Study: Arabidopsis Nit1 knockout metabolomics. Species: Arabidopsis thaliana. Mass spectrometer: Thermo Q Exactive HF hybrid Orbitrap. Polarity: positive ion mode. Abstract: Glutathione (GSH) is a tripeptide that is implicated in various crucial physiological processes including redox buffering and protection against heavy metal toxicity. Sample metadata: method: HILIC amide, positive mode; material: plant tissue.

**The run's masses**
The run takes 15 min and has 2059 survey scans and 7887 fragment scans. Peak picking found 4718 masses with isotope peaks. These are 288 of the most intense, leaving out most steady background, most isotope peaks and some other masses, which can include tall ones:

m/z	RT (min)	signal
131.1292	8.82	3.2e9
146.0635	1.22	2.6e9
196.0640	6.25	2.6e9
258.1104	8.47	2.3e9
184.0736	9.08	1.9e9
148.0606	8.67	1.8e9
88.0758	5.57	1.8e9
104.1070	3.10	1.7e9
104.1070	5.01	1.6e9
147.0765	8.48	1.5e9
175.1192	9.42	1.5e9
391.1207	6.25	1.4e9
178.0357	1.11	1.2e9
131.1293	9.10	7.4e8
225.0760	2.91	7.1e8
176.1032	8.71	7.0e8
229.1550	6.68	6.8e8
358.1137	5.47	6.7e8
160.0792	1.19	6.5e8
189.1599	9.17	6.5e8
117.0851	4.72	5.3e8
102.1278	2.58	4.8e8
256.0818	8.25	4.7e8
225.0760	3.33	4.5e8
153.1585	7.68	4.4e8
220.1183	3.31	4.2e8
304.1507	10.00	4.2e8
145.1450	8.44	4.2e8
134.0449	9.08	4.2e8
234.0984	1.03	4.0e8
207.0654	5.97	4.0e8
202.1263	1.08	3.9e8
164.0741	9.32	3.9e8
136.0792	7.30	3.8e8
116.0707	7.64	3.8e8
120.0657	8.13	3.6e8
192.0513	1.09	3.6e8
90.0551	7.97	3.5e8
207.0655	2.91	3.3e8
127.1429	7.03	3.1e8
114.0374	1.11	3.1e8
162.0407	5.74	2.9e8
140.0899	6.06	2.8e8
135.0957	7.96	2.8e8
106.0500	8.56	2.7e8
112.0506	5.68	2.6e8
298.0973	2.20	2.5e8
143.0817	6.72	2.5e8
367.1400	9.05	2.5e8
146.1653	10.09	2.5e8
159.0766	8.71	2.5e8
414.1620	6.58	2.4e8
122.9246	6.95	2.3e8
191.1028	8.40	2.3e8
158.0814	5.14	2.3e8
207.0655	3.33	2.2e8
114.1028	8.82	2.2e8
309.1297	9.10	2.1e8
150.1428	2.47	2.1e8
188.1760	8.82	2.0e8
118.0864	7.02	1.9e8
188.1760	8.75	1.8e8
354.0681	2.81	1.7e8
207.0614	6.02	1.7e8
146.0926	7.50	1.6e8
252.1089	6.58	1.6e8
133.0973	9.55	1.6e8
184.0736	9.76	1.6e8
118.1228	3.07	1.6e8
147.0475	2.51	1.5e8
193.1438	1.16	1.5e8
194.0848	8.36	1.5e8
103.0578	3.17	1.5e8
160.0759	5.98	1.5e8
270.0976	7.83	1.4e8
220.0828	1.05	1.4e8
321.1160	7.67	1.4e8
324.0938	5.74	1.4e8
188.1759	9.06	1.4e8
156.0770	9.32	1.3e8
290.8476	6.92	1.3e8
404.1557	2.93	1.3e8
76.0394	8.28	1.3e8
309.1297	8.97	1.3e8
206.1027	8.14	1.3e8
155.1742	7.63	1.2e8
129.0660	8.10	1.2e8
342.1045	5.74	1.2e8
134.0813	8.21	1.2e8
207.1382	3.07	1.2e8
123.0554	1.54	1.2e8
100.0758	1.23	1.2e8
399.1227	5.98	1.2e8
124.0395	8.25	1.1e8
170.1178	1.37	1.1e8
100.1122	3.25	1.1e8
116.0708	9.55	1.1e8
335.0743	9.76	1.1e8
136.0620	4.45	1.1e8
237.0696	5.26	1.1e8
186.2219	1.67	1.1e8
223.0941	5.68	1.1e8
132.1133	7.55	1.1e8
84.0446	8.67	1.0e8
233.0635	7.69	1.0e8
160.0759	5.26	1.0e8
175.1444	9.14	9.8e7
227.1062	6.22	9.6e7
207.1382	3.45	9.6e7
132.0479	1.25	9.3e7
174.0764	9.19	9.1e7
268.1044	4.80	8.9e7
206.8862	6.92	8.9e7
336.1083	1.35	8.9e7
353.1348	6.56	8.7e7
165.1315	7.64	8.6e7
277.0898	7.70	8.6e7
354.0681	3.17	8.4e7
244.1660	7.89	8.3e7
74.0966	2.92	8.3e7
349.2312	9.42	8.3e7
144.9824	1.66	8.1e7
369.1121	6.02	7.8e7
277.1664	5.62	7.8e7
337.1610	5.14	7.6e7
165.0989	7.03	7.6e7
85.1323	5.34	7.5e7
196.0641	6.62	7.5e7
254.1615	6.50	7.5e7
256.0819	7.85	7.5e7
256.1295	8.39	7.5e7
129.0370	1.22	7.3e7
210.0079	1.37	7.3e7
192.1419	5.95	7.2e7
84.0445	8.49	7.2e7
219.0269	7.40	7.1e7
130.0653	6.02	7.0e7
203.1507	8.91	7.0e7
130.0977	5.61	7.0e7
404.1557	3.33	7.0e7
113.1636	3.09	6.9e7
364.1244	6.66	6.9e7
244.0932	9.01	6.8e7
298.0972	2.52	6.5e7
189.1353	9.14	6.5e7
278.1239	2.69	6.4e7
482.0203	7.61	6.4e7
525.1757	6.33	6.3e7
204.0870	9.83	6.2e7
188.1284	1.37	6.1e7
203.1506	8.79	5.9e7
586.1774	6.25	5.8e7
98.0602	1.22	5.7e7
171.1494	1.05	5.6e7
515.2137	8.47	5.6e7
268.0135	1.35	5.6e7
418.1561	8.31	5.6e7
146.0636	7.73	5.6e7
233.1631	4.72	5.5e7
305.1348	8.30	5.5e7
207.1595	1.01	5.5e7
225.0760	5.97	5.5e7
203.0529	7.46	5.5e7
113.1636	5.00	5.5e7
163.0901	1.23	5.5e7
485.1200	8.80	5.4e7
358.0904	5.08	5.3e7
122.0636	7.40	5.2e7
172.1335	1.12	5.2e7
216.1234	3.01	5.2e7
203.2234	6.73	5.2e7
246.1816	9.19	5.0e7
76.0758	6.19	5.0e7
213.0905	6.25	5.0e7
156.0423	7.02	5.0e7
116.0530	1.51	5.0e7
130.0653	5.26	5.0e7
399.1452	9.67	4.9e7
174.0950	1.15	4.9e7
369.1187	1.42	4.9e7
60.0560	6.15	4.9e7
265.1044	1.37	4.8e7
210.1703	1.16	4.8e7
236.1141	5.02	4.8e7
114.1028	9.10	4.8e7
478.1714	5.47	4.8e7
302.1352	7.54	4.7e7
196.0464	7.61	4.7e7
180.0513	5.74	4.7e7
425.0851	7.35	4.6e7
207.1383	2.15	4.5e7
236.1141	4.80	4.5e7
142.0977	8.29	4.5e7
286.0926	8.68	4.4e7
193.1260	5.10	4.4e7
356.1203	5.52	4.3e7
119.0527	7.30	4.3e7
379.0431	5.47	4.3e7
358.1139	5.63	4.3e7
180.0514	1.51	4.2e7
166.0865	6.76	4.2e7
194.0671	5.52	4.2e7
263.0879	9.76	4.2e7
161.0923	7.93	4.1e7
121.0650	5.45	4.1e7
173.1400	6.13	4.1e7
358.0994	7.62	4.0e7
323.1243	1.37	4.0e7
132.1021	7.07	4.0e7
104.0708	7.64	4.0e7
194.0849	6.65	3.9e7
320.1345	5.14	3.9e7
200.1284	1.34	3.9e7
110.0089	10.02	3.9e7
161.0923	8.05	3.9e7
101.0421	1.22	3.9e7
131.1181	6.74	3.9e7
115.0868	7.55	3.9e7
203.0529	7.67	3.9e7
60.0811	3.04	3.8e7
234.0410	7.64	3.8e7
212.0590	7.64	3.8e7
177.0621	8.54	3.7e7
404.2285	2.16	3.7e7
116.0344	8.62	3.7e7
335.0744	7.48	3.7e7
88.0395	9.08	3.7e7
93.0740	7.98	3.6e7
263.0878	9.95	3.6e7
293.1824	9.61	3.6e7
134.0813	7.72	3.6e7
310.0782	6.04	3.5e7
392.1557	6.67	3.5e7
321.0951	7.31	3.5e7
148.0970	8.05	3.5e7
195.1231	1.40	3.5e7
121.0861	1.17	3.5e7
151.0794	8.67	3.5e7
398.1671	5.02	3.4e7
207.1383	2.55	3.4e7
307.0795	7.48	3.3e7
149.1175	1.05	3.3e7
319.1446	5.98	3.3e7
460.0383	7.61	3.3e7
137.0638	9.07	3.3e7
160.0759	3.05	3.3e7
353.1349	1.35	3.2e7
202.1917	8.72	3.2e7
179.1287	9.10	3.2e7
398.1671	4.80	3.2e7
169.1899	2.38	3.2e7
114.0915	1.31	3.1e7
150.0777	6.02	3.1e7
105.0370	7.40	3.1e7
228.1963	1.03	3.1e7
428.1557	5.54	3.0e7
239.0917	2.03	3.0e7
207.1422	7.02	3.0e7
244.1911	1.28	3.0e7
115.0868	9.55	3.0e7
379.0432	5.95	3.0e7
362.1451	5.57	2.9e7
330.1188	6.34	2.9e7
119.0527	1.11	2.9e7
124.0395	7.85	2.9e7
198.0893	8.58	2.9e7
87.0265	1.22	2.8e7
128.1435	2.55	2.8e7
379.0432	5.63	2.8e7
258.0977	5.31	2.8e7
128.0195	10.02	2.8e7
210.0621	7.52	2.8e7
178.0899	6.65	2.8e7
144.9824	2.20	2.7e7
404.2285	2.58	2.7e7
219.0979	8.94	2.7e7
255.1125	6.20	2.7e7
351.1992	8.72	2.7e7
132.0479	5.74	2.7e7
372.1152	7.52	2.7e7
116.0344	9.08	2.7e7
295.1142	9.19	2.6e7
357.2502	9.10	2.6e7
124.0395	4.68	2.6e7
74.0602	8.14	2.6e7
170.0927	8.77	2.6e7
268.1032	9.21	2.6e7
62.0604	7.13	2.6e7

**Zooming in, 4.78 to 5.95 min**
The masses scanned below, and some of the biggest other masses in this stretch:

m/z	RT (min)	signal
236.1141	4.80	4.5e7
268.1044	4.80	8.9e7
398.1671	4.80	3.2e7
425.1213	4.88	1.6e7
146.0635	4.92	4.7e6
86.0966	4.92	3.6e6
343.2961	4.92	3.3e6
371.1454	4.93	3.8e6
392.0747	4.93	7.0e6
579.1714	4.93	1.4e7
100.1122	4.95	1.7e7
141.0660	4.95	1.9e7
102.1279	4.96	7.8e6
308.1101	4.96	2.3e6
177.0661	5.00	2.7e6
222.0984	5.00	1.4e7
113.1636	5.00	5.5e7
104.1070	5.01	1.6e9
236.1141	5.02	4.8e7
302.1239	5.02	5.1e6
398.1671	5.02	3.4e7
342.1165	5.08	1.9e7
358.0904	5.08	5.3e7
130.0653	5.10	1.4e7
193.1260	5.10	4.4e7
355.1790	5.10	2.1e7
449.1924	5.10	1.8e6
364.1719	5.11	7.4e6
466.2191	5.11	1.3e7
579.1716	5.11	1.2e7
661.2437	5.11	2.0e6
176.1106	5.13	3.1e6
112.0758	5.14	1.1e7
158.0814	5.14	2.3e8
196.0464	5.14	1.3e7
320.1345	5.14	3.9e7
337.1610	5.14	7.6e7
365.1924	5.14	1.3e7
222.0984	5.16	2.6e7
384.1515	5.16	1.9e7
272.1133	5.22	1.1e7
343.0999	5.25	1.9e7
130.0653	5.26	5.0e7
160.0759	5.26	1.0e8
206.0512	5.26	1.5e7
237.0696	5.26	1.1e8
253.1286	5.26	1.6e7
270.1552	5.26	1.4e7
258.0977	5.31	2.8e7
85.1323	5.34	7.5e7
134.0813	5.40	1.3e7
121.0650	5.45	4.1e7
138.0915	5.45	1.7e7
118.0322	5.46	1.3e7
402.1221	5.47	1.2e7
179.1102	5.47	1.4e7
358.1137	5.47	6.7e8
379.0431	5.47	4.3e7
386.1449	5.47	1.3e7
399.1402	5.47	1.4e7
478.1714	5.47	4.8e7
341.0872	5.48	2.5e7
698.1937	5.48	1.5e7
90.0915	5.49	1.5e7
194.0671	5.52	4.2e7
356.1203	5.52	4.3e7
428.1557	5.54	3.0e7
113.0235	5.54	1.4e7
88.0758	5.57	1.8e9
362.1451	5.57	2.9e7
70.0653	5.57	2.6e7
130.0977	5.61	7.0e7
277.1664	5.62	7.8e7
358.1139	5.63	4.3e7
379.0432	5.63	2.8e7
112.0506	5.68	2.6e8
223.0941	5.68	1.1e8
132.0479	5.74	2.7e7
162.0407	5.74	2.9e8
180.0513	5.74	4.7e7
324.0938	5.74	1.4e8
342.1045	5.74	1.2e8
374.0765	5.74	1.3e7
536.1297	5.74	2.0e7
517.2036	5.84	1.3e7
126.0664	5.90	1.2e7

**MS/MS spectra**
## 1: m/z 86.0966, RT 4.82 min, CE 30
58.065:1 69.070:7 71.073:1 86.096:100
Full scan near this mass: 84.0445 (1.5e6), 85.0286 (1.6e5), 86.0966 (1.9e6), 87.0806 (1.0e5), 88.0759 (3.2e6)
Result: The ion is C5H12N+.
Annotated peaks:
- 86.096 precursor
- 69.070 C5H9+ loss of NH3
- 58.065 C3H8N+ loss of C2H4

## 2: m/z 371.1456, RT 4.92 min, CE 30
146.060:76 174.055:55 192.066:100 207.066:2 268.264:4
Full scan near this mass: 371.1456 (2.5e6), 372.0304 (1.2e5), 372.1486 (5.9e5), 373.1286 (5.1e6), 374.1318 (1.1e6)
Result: Likely formula C16H19NO8 ([M+NH4]+, ion C16H23N2O8+).
Annotated peaks:
- 192.066 C10H10NO3+
- 174.055 C10H8NO2+
- 146.060 C9H8NO+
Candidates for C16H19NO8 [M+NH4]+, with the chance of each:
- 0.35 2-oxindole-3-acetyl-glucose, O=C(CC1C(=O)Nc2ccccc21)OC1OC(CO)C(O)C(O)C1O
- 0.03 O=C(O)Cc1cn(OC2OC(CO)C(O)C(O)C2O)c2ccccc12
- 0.03 O=C(O)CC1C(=O)N(C2OC(CO)C(O)C(O)C2O)c2ccccc21
- 0.59 something else

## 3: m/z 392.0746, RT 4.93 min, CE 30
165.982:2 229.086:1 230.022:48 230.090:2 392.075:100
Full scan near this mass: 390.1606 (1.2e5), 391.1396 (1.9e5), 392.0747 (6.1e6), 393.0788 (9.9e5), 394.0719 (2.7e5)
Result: Elutes with scan 2, and the two masses fit one molecule, C16H19NO8, as [M+NH4]+ there and [M+K]+ here. The ion is then C16H19KNO8+.
Annotated peaks:
- 392.075 precursor
- 230.022 C10H9KNO3+

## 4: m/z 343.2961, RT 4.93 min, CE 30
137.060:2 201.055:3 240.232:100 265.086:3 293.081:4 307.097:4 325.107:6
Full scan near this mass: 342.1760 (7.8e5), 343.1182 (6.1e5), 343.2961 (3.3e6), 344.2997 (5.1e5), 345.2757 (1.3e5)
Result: The ion is C19H39N2O3+.
Annotated peaks:
- 240.232 C15H30NO+

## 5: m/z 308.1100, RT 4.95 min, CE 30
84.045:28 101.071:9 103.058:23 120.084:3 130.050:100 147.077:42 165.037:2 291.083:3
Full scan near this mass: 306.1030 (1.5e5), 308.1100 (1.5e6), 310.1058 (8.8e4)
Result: Ranked ion formulas (unconfirmed): C11H22N3O3S2+ 0.65. The first would be C11H21N3O3S2 as [M+H]+. If C11H22N3O3S2+: peaks explained: 147.077 C5H11N2O3+, 130.050 C5H8NO3+, 103.058 C5H11S+, 101.071 C4H9N2O+, 84.045 C4H6NO+.

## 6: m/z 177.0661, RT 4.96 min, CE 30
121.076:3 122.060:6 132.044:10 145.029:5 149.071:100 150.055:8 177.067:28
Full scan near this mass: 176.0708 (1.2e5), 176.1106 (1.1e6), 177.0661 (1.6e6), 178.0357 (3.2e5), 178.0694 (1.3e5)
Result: Likely formula C9H8N2O2 ([M+H]+, ion C9H9N2O2+).
Annotated peaks:
- 177.067 precursor
- 150.055 C8H8NO2+ loss of HCN
- 149.071 C8H9N2O+ loss of CO
- 132.044 C8H6NO+ loss of CH3NO
- 122.060 C7H8NO+ loss of C2HNO
Candidates for C9H8N2O2 [M+H]+, with the chance of each:
- 0.48 N-(5-hydroxy-1H-indol-3-yl)formamide, O=CNc1c[nH]c2ccc(O)cc12
- 0.04 N-(4-hydroxy-1H-indol-3-yl)formamide, O=CNc1c[nH]c2cccc(O)c12
- 0.48 something else

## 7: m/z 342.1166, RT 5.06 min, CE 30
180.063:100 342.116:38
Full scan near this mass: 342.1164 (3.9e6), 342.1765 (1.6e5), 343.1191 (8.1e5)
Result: Likely formula C13H21NO8 ([M+Na]+, ion C13H21NNaO8+). Another ion of the same compound would help confirm this.
Annotated peaks:
- 342.116 precursor
- 180.063 C7H11NNaO3+

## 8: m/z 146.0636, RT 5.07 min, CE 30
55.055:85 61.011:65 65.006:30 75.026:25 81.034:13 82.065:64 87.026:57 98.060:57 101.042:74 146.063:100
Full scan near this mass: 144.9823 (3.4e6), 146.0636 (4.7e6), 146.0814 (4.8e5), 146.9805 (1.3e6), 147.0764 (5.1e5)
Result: The ion is C6H12NOS+. Class: Sulfoxides.
Annotated peaks:
- 146.063 precursor
- 101.042 C5H9S+ loss of CH3NO
- 98.060 C5H8NO+ loss of CH4S
- 87.026 C4H7S+ loss of C2H5NO
- 82.065 C5H8N+ loss of CH4OS
- 81.034 C5H5O+
- 75.026 C3H7S+ loss of C3H5NO
- 65.006 CH5OS+ loss of C5H7N
- 61.011 C2H5S+ loss of C4H7NO
- 55.055 C4H7+ loss of C2H5NOS

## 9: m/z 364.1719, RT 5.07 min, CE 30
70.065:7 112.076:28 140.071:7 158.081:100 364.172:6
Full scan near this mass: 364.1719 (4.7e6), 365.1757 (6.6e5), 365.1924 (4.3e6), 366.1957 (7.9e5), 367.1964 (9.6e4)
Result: Formula only (level 4): C14H25N3O8, [M+H]+.
Annotated peaks:
- 364.172 precursor
- 158.081 C7H12NO3+
- 140.071 C7H10NO2+
- 112.076 C6H10NO+
- 70.065 C4H8N+

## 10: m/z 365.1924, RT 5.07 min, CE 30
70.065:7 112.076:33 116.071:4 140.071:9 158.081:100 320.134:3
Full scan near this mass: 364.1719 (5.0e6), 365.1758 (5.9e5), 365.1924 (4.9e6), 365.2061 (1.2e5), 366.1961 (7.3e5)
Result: Best ion formula, uncertain: C15H29N2O8+.
Annotated peaks:
- 158.081 C7H12NO3+
- 140.071 C7H10NO2+
- 112.076 C6H10NO+
- 70.065 C4H8N+

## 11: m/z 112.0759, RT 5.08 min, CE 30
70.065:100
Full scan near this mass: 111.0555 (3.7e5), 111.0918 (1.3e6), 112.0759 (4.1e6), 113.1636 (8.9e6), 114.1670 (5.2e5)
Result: Elutes with scan 10, which has this ion among its fragments, so it may be a piece formed before the scan. From this scan alone: The ion is C6H10NO+. May be an in-source fragment.
Annotated peaks:
- 70.065 C4H8N+ loss of C2H2O

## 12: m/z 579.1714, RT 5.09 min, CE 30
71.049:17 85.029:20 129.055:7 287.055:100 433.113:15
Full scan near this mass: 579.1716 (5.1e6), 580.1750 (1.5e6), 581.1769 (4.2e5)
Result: [M+H]+, C27H30O14, CC1OC(Oc2cc(O)c3c(=O)c(OC4OC(C)C(O)C(O)C4O)c(-c4ccc(O)cc4)oc3c2)C(O)C(O)C1O, Kaempferitrin [level 2] Isomers are not excluded.
Annotated peaks:
- 433.113 C21H21O10+
- 287.055 C15H11O6+
- 129.055 C6H9O3+
- 85.029 C4H5O2+
- 71.049 C4H7O+

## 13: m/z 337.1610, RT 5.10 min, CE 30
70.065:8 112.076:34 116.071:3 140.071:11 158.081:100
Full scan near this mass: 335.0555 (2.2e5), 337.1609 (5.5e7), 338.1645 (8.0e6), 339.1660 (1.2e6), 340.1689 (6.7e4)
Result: Likely formula C13H21NO8 ([M+NH4]+, ion C13H25N2O8+). Class: Carboxylic acids and derivatives.
Annotated peaks:
- 158.081 C7H12NO3+
- 140.071 C7H10NO2+
- 112.076 C6H10NO+
- 70.065 C4H8N+
Candidates for C13H21NO8 [M+NH4]+, with the chance of each:
- 0.16 CC(=O)N1CCCC1C(=O)OC1OC(CO)C(O)C(O)C1O (in silico)
- 0.84 something else

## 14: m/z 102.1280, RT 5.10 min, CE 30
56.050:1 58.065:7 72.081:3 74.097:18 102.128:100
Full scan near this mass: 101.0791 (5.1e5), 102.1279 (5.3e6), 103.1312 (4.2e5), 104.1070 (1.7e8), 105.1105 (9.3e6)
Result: Likely formula C6H15N ([M+H]+, ion C6H16N+).
Annotated peaks:
- 102.128 precursor
- 74.097 C4H12N+ loss of C2H4
- 72.081 C4H10N+ loss of C2H6
- 58.065 C3H8N+ loss of C3H8
Candidates for C6H15N [M+H]+, with the chance of each:
- 0.45 Triethylamine, CCN(CC)CC
- 0.55 something else

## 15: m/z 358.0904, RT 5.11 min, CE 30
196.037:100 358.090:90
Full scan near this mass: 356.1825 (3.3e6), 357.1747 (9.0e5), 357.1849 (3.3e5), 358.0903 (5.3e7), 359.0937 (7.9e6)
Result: Elutes with scan 7, and the two masses fit one molecule, C13H21NO8, as [M+Na]+ there and [M+K]+ here. That would make the ion C13H21KNO8+.
Annotated peaks:
- 358.090 precursor
- 196.037 C7H11KNO3+

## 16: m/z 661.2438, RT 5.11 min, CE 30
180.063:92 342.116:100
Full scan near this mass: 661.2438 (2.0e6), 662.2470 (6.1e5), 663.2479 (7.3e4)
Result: Comes out with scan 7, and together they fit one molecule, C13H21NO8, as [M+Na]+ there and [2M+Na]+ here. That would make the ion C26H42N2NaO16+.
Annotated peaks:
- 342.116 C13H21NNaO8+
- 180.063 C7H11NNaO3+

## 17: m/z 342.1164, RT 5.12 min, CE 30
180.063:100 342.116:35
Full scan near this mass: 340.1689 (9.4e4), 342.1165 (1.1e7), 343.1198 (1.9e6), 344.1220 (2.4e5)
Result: Likely formula C13H21NO8 ([M+Na]+, ion C13H21NNaO8+). Another ion of the same compound would help confirm this.
Annotated peaks:
- 342.116 precursor
- 180.063 C7H11NNaO3+

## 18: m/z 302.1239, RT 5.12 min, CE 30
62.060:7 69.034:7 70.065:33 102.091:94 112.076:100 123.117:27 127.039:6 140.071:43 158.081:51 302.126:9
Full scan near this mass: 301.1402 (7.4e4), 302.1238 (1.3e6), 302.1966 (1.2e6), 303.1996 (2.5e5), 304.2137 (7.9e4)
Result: The ion is C13H20NO7+.
Annotated peaks:
- 302.126 precursor
- 158.081 C7H12NO3+
- 140.071 C7H10NO2+
- 127.039 C6H7O3+
- 123.117 C9H15+
- 112.076 C6H10NO+
- 102.091 C5H12NO+
- 70.065 C4H8N+
- 69.034 C4H5O+
- 62.060 C2H8NO+

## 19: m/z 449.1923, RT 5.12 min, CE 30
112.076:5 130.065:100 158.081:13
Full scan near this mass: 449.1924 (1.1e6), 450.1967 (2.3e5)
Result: Ranked ion formulas (unconfirmed): C22H29N2O8+ 0.87. The first would be C22H28N2O8 as [M+H]+. If C22H29N2O8+: peaks explained: 158.081 C7H12NO3+, 130.065 C9H8N+, 112.076 C6H10NO+.

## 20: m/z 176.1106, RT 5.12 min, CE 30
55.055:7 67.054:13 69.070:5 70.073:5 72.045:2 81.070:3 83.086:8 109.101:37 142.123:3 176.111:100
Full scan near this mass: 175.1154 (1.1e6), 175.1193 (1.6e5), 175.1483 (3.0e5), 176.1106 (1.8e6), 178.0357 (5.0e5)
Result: The ion is C8H18NOS+.
Annotated peaks:
- 176.111 precursor
- 142.123 C8H16NO+ loss of H2S
- 109.101 C8H13+
- 83.086 C6H11+ loss of C2H7NOS
- 81.070 C6H9+
- 72.045 C3H6NO+
- 69.070 C5H9+
- 67.054 C5H7+
- 55.055 C4H7+

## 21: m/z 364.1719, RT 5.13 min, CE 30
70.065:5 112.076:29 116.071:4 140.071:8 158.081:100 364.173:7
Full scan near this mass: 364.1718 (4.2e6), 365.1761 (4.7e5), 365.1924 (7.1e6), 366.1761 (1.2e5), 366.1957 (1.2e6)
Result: C14H26N3O8+ fits the precursor's mass; [M+H]+ of C14H25N3O8. Structure not assigned.
Annotated peaks:
- 364.173 precursor
- 158.081 C7H12NO3+
- 140.071 C7H10NO2+
- 116.071 C5H10NO2+
- 112.076 C6H10NO+
- 70.065 C4H8N+

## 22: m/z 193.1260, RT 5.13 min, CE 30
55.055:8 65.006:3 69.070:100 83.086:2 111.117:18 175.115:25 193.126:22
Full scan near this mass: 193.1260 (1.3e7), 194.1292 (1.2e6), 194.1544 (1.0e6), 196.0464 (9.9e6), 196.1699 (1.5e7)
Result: The ion is C9H21O2S+.
Annotated peaks:
- 193.126 precursor
- 175.115 C9H19OS+ loss of H2O
- 111.117 C8H15+
- 69.070 C5H9+
- 55.055 C4H7+

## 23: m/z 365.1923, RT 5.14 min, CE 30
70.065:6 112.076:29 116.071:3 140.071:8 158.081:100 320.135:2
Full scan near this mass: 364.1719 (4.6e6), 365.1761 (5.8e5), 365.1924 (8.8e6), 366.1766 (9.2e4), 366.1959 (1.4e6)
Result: Best ion formula, uncertain: C15H29N2O8+.
Annotated peaks:
- 158.081 C7H12NO3+
- 140.071 C7H10NO2+
- 112.076 C6H10NO+
- 70.065 C4H8N+

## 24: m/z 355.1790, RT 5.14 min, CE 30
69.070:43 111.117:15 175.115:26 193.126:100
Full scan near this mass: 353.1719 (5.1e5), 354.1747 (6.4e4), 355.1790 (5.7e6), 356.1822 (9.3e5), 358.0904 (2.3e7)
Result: Likely formula C15H30O7S ([M+H]+, ion C15H31O7S+).
Annotated peaks:
- 193.126 C9H21O2S+
- 175.115 C9H19OS+
- 111.117 C8H15+
- 69.070 C5H9+
Candidates for C15H30O7S [M+H]+, with the chance of each:
- 0.18 C[S+]([O-])CCCCCCCCOC1OC(CO)C(O)C(O)C1O (in silico)
- 0.82 something else

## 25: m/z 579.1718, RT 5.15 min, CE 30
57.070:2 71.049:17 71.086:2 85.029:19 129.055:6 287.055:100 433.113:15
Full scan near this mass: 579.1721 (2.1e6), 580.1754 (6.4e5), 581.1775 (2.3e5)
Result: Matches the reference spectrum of Kaempferitrin. Formula C27H30O14, ion [M+H]+, structure CC1OC(Oc2cc(O)c3c(=O)c(OC4OC(C)C(O)C(O)C4O)c(-c4ccc(O)cc4)oc3c2)C(O)C(O)C1O. A positional isomer or stereoisomer could give the same spectrum.
Annotated peaks:
- 433.113 C21H21O10+
- 287.055 C15H11O6+
- 129.055 C6H9O3+
- 85.029 C4H5O2+
- 71.049 C4H7O+

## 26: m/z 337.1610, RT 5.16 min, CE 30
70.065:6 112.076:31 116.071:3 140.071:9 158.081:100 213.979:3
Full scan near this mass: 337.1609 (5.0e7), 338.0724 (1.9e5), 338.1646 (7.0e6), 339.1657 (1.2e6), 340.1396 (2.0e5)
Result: The ion is C13H25N2O8+. Class: Carboxylic acids and derivatives.
Annotated peaks:
- 158.081 C7H12NO3+
- 140.071 C7H10NO2+
- 112.076 C6H10NO+
- 70.065 C4H8N+

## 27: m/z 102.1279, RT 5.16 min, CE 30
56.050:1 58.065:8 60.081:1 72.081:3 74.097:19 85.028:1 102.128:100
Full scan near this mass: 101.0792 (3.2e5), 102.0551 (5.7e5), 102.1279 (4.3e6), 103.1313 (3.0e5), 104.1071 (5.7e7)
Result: Likely formula C6H15N ([M+H]+, ion C6H16N+).
Annotated peaks:
- 102.128 precursor
- 74.097 C4H12N+ loss of C2H4
- 72.081 C4H10N+ loss of C2H6
- 58.065 C3H8N+ loss of C3H8
Candidates for C6H15N [M+H]+, with the chance of each:
- 0.57 Triethylamine, CCN(CC)CC
- 0.43 something else

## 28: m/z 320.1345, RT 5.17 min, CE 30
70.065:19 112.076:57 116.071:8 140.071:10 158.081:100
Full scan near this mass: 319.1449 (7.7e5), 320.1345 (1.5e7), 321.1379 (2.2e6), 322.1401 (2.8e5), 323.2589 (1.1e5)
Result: Appears at about the same time as scan 13, and the two masses fit one molecule, C13H21NO8, as [M+NH4]+ there and [M+H]+ here. The ion is then C13H22NO8+.
Annotated peaks:
- 158.081 C7H12NO3+
- 140.071 C7H10NO2+
- 116.071 C5H10NO2+
- 112.076 C6H10NO+
- 70.065 C4H8N+

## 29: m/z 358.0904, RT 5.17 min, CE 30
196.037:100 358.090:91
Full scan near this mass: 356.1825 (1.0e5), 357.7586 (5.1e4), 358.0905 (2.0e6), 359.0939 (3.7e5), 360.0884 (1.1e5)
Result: Elutes with scan 7, and together they fit one molecule, C13H21NO8, as [M+Na]+ there and [M+K]+ here. That would make the ion C13H21KNO8+.
Annotated peaks:
- 358.090 precursor
- 196.037 C7H11KNO3+

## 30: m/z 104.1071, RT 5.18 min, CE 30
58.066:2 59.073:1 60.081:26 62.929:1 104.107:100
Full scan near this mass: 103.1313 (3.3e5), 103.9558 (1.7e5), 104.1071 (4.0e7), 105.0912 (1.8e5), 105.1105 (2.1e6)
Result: [M]+ of C5H14NO: Choline, C[N+](C)(C)CCO.
Annotated peaks:
- 104.107 precursor
- 60.081 C3H10N+ protonated trimethylamine
- 58.066 C3H8N+ dimethyliminium
Candidates for C5H14NO [M]+, with the chance of each:
- 0.93 Choline, C[N+](C)(C)CCO
- 0.07 something else

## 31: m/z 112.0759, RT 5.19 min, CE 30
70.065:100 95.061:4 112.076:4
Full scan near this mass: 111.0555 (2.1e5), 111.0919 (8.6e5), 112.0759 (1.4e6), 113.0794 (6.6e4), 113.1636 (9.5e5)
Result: Appears at about the same time as scan 13, whose fragments include this mass, so it may be a piece formed before the scan. Without that clue: The ion is C6H10NO+. May be an in-source fragment.
Annotated peaks:
- 112.076 precursor
- 70.065 C4H8N+ loss of C2H2O

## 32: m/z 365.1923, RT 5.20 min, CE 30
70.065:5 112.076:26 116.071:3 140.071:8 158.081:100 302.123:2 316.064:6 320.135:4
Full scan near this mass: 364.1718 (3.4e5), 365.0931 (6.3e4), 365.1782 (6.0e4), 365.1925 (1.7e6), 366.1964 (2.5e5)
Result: Best ion formula, uncertain: C15H29N2O8+. Class: Carboxylic acids and derivatives.
Annotated peaks:
- 158.081 C7H12NO3+
- 140.071 C7H10NO2+
- 112.076 C6H10NO+
- 70.065 C4H8N+

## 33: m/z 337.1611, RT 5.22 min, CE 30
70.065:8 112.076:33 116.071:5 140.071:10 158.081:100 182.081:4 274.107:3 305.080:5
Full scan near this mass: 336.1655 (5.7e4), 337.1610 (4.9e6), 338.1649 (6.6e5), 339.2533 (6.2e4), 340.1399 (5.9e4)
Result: The ion is C13H25N2O8+.
Annotated peaks:
- 158.081 C7H12NO3+
- 140.071 C7H10NO2+
- 116.071 C5H10NO2+
- 112.076 C6H10NO+
- 70.065 C4H8N+

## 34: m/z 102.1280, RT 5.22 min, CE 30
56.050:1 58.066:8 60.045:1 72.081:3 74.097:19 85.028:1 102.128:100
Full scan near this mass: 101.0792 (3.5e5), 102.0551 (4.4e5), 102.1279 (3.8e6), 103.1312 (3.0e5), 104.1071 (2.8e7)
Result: Likely formula C6H15N ([M+H]+, ion C6H16N+).
Annotated peaks:
- 102.128 precursor
- 74.097 C4H12N+ loss of C2H4
- 72.081 C4H10N+ loss of C2H6
- 58.066 C3H8N+ loss of C3H8
Candidates for C6H15N [M+H]+, with the chance of each:
- 0.57 Triethylamine, CCN(CC)CC
- 0.43 something else

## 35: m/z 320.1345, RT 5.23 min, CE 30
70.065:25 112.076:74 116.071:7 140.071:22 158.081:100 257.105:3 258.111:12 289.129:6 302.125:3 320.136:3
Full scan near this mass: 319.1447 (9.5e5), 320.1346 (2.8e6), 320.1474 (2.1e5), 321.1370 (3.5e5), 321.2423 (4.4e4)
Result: Appears at about the same time as scan 13, and together they fit one molecule, C13H21NO8, as [M+NH4]+ there and [M+H]+ here. The ion is then C13H22NO8+.
Annotated peaks:
- 320.136 precursor
- 258.111 C12H18O6+•
- 158.081 C7H12NO3+
- 140.071 C7H10NO2+
- 116.071 C5H10NO2+
- 112.076 C6H10NO+
- 70.065 C4H8N+

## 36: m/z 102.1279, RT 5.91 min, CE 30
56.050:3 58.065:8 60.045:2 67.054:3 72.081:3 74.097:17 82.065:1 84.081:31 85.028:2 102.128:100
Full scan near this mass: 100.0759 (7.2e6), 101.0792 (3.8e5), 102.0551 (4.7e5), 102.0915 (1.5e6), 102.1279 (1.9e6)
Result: Likely formula C6H15N ([M+H]+, ion C6H16N+). The spectrum may be mixed.

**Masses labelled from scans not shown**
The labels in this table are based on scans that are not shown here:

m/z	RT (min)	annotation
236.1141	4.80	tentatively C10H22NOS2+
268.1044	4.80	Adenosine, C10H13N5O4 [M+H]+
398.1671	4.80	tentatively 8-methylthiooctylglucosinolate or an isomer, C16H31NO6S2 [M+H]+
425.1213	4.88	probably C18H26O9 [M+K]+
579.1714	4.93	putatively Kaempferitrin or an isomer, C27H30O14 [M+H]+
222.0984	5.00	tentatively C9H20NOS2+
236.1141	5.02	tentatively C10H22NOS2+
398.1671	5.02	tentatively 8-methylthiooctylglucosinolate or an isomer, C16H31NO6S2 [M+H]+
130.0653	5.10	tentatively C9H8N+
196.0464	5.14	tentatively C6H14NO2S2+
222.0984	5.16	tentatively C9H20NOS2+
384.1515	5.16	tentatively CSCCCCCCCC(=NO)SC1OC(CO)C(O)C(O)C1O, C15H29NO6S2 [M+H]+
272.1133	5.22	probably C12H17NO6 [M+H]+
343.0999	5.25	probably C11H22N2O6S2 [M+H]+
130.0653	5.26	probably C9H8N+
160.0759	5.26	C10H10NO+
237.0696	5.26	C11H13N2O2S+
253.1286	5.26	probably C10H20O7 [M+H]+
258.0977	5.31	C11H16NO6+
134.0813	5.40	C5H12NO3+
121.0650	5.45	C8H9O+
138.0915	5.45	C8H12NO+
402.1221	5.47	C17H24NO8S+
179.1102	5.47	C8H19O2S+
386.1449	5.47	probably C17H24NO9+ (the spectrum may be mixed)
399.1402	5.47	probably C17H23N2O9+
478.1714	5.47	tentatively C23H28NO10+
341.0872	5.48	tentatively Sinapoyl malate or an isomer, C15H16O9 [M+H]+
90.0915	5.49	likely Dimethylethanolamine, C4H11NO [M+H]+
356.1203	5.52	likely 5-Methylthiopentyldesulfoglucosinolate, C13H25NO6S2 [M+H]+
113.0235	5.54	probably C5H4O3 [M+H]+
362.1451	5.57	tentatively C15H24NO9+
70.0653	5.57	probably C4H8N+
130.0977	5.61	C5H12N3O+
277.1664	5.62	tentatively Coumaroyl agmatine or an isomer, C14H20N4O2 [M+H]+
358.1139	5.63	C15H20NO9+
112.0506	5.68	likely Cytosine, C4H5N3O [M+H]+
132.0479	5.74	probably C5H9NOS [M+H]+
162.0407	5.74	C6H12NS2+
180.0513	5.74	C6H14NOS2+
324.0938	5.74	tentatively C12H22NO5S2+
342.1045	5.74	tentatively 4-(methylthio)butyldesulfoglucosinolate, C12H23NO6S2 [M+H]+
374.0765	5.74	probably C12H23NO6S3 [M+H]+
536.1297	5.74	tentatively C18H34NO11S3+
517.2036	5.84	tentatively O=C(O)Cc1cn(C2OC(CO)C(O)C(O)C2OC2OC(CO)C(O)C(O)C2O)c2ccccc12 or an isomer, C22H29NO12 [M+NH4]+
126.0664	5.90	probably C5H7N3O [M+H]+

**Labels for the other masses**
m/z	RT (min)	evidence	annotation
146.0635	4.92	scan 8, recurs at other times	C6H12NOS+ (perhaps background, or a peak's tail)
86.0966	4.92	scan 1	C5H12N+
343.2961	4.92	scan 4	C19H39N2O3+
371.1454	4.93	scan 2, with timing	probably [M+NH4]+ of the molecule that gives 392.0747 (C16H19NO8)
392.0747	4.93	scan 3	probably C16H19NO8 [M+K]+
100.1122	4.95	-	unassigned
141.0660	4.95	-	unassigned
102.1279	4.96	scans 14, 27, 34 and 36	probably C6H15N [M+H]+
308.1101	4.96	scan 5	unassigned
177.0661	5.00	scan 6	probably C9H8N2O2 [M+H]+
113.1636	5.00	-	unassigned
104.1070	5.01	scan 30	Choline, C5H14NO [M]+
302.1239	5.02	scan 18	C13H20NO7+
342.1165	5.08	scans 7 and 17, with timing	probably [M+Na]+ of the molecule that gives 358.0904 (C13H21NO8)
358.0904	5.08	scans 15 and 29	probably C13H21NO8 [M+K]+
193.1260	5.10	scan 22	C9H21O2S+
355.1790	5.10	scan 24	probably C15H30O7S [M+H]+
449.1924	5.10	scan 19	unassigned
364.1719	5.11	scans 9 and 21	probably C14H25N3O8 [M+H]+
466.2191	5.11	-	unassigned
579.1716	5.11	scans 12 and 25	putatively Kaempferitrin or an isomer, C27H30O14 [M+H]+
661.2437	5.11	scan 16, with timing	probably [2M+Na]+ of the molecule that gives 358.0904 (C13H21NO8)
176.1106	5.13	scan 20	C8H18NOS+
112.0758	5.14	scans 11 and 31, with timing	C6H10NO+, probably an in-source fragment of the molecule that gives 337.1610 (C13H21NO8)
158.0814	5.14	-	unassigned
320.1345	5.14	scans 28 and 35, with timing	probably [M+H]+ of the molecule that gives 337.1610 (C13H21NO8)
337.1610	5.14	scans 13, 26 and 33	probably C13H21NO8 [M+NH4]+
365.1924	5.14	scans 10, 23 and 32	tentatively C15H29N2O8+
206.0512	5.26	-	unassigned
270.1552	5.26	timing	probably [M+NH4]+ of the molecule that gives 253.1286 (C10H20O7)
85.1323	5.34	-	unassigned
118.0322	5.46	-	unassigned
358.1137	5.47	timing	probably [M+NH4]+ of the molecule that gives 341.0872 (tentatively Sinapoyl malate or an isomer)
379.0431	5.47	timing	probably [M+K]+ of the molecule that gives 341.0872 (tentatively Sinapoyl malate or an isomer)
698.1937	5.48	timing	probably [2M+NH4]+ of the molecule that gives 341.0872 (tentatively Sinapoyl malate or an isomer)
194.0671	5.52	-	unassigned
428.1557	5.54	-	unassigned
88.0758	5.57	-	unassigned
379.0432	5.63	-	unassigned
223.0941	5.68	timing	probably [2M+H]+ of the molecule that gives 112.0506 (likely Cytosine)

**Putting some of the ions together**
- At 4.93 min, 2 masses probably come from one molecule, C16H19NO8: 392.0747 [M+K]+ and 371.1454 [M+NH4]+.
- At 5.08 min, 3 masses probably come from one molecule, C13H21NO8: 358.0904 [M+K]+, 342.1165 [M+Na]+ and 661.2437 [2M+Na]+.
- At 5.14 min, 3 masses probably come from one molecule, C13H21NO8: 337.1610 [M+NH4]+, 320.1345 [M+H]+ and 112.0758 fragment.
- At 5.26 min, 2 masses probably come from one molecule, C10H20O7: 253.1286 [M+H]+ and 270.1552 [M+NH4]+.
- At 5.48 min, 4 masses probably come from one molecule, tentatively Sinapoyl malate or an isomer (C15H16O9): 341.0872 [M+H]+, 358.1137 [M+NH4]+, 379.0431 [M+K]+ and 698.1937 [2M+NH4]+.
- At 5.68 min, 2 masses probably come from one molecule, likely Cytosine (C4H5N3O): 112.0506 [M+H]+ and 223.0941 [2M+H]+.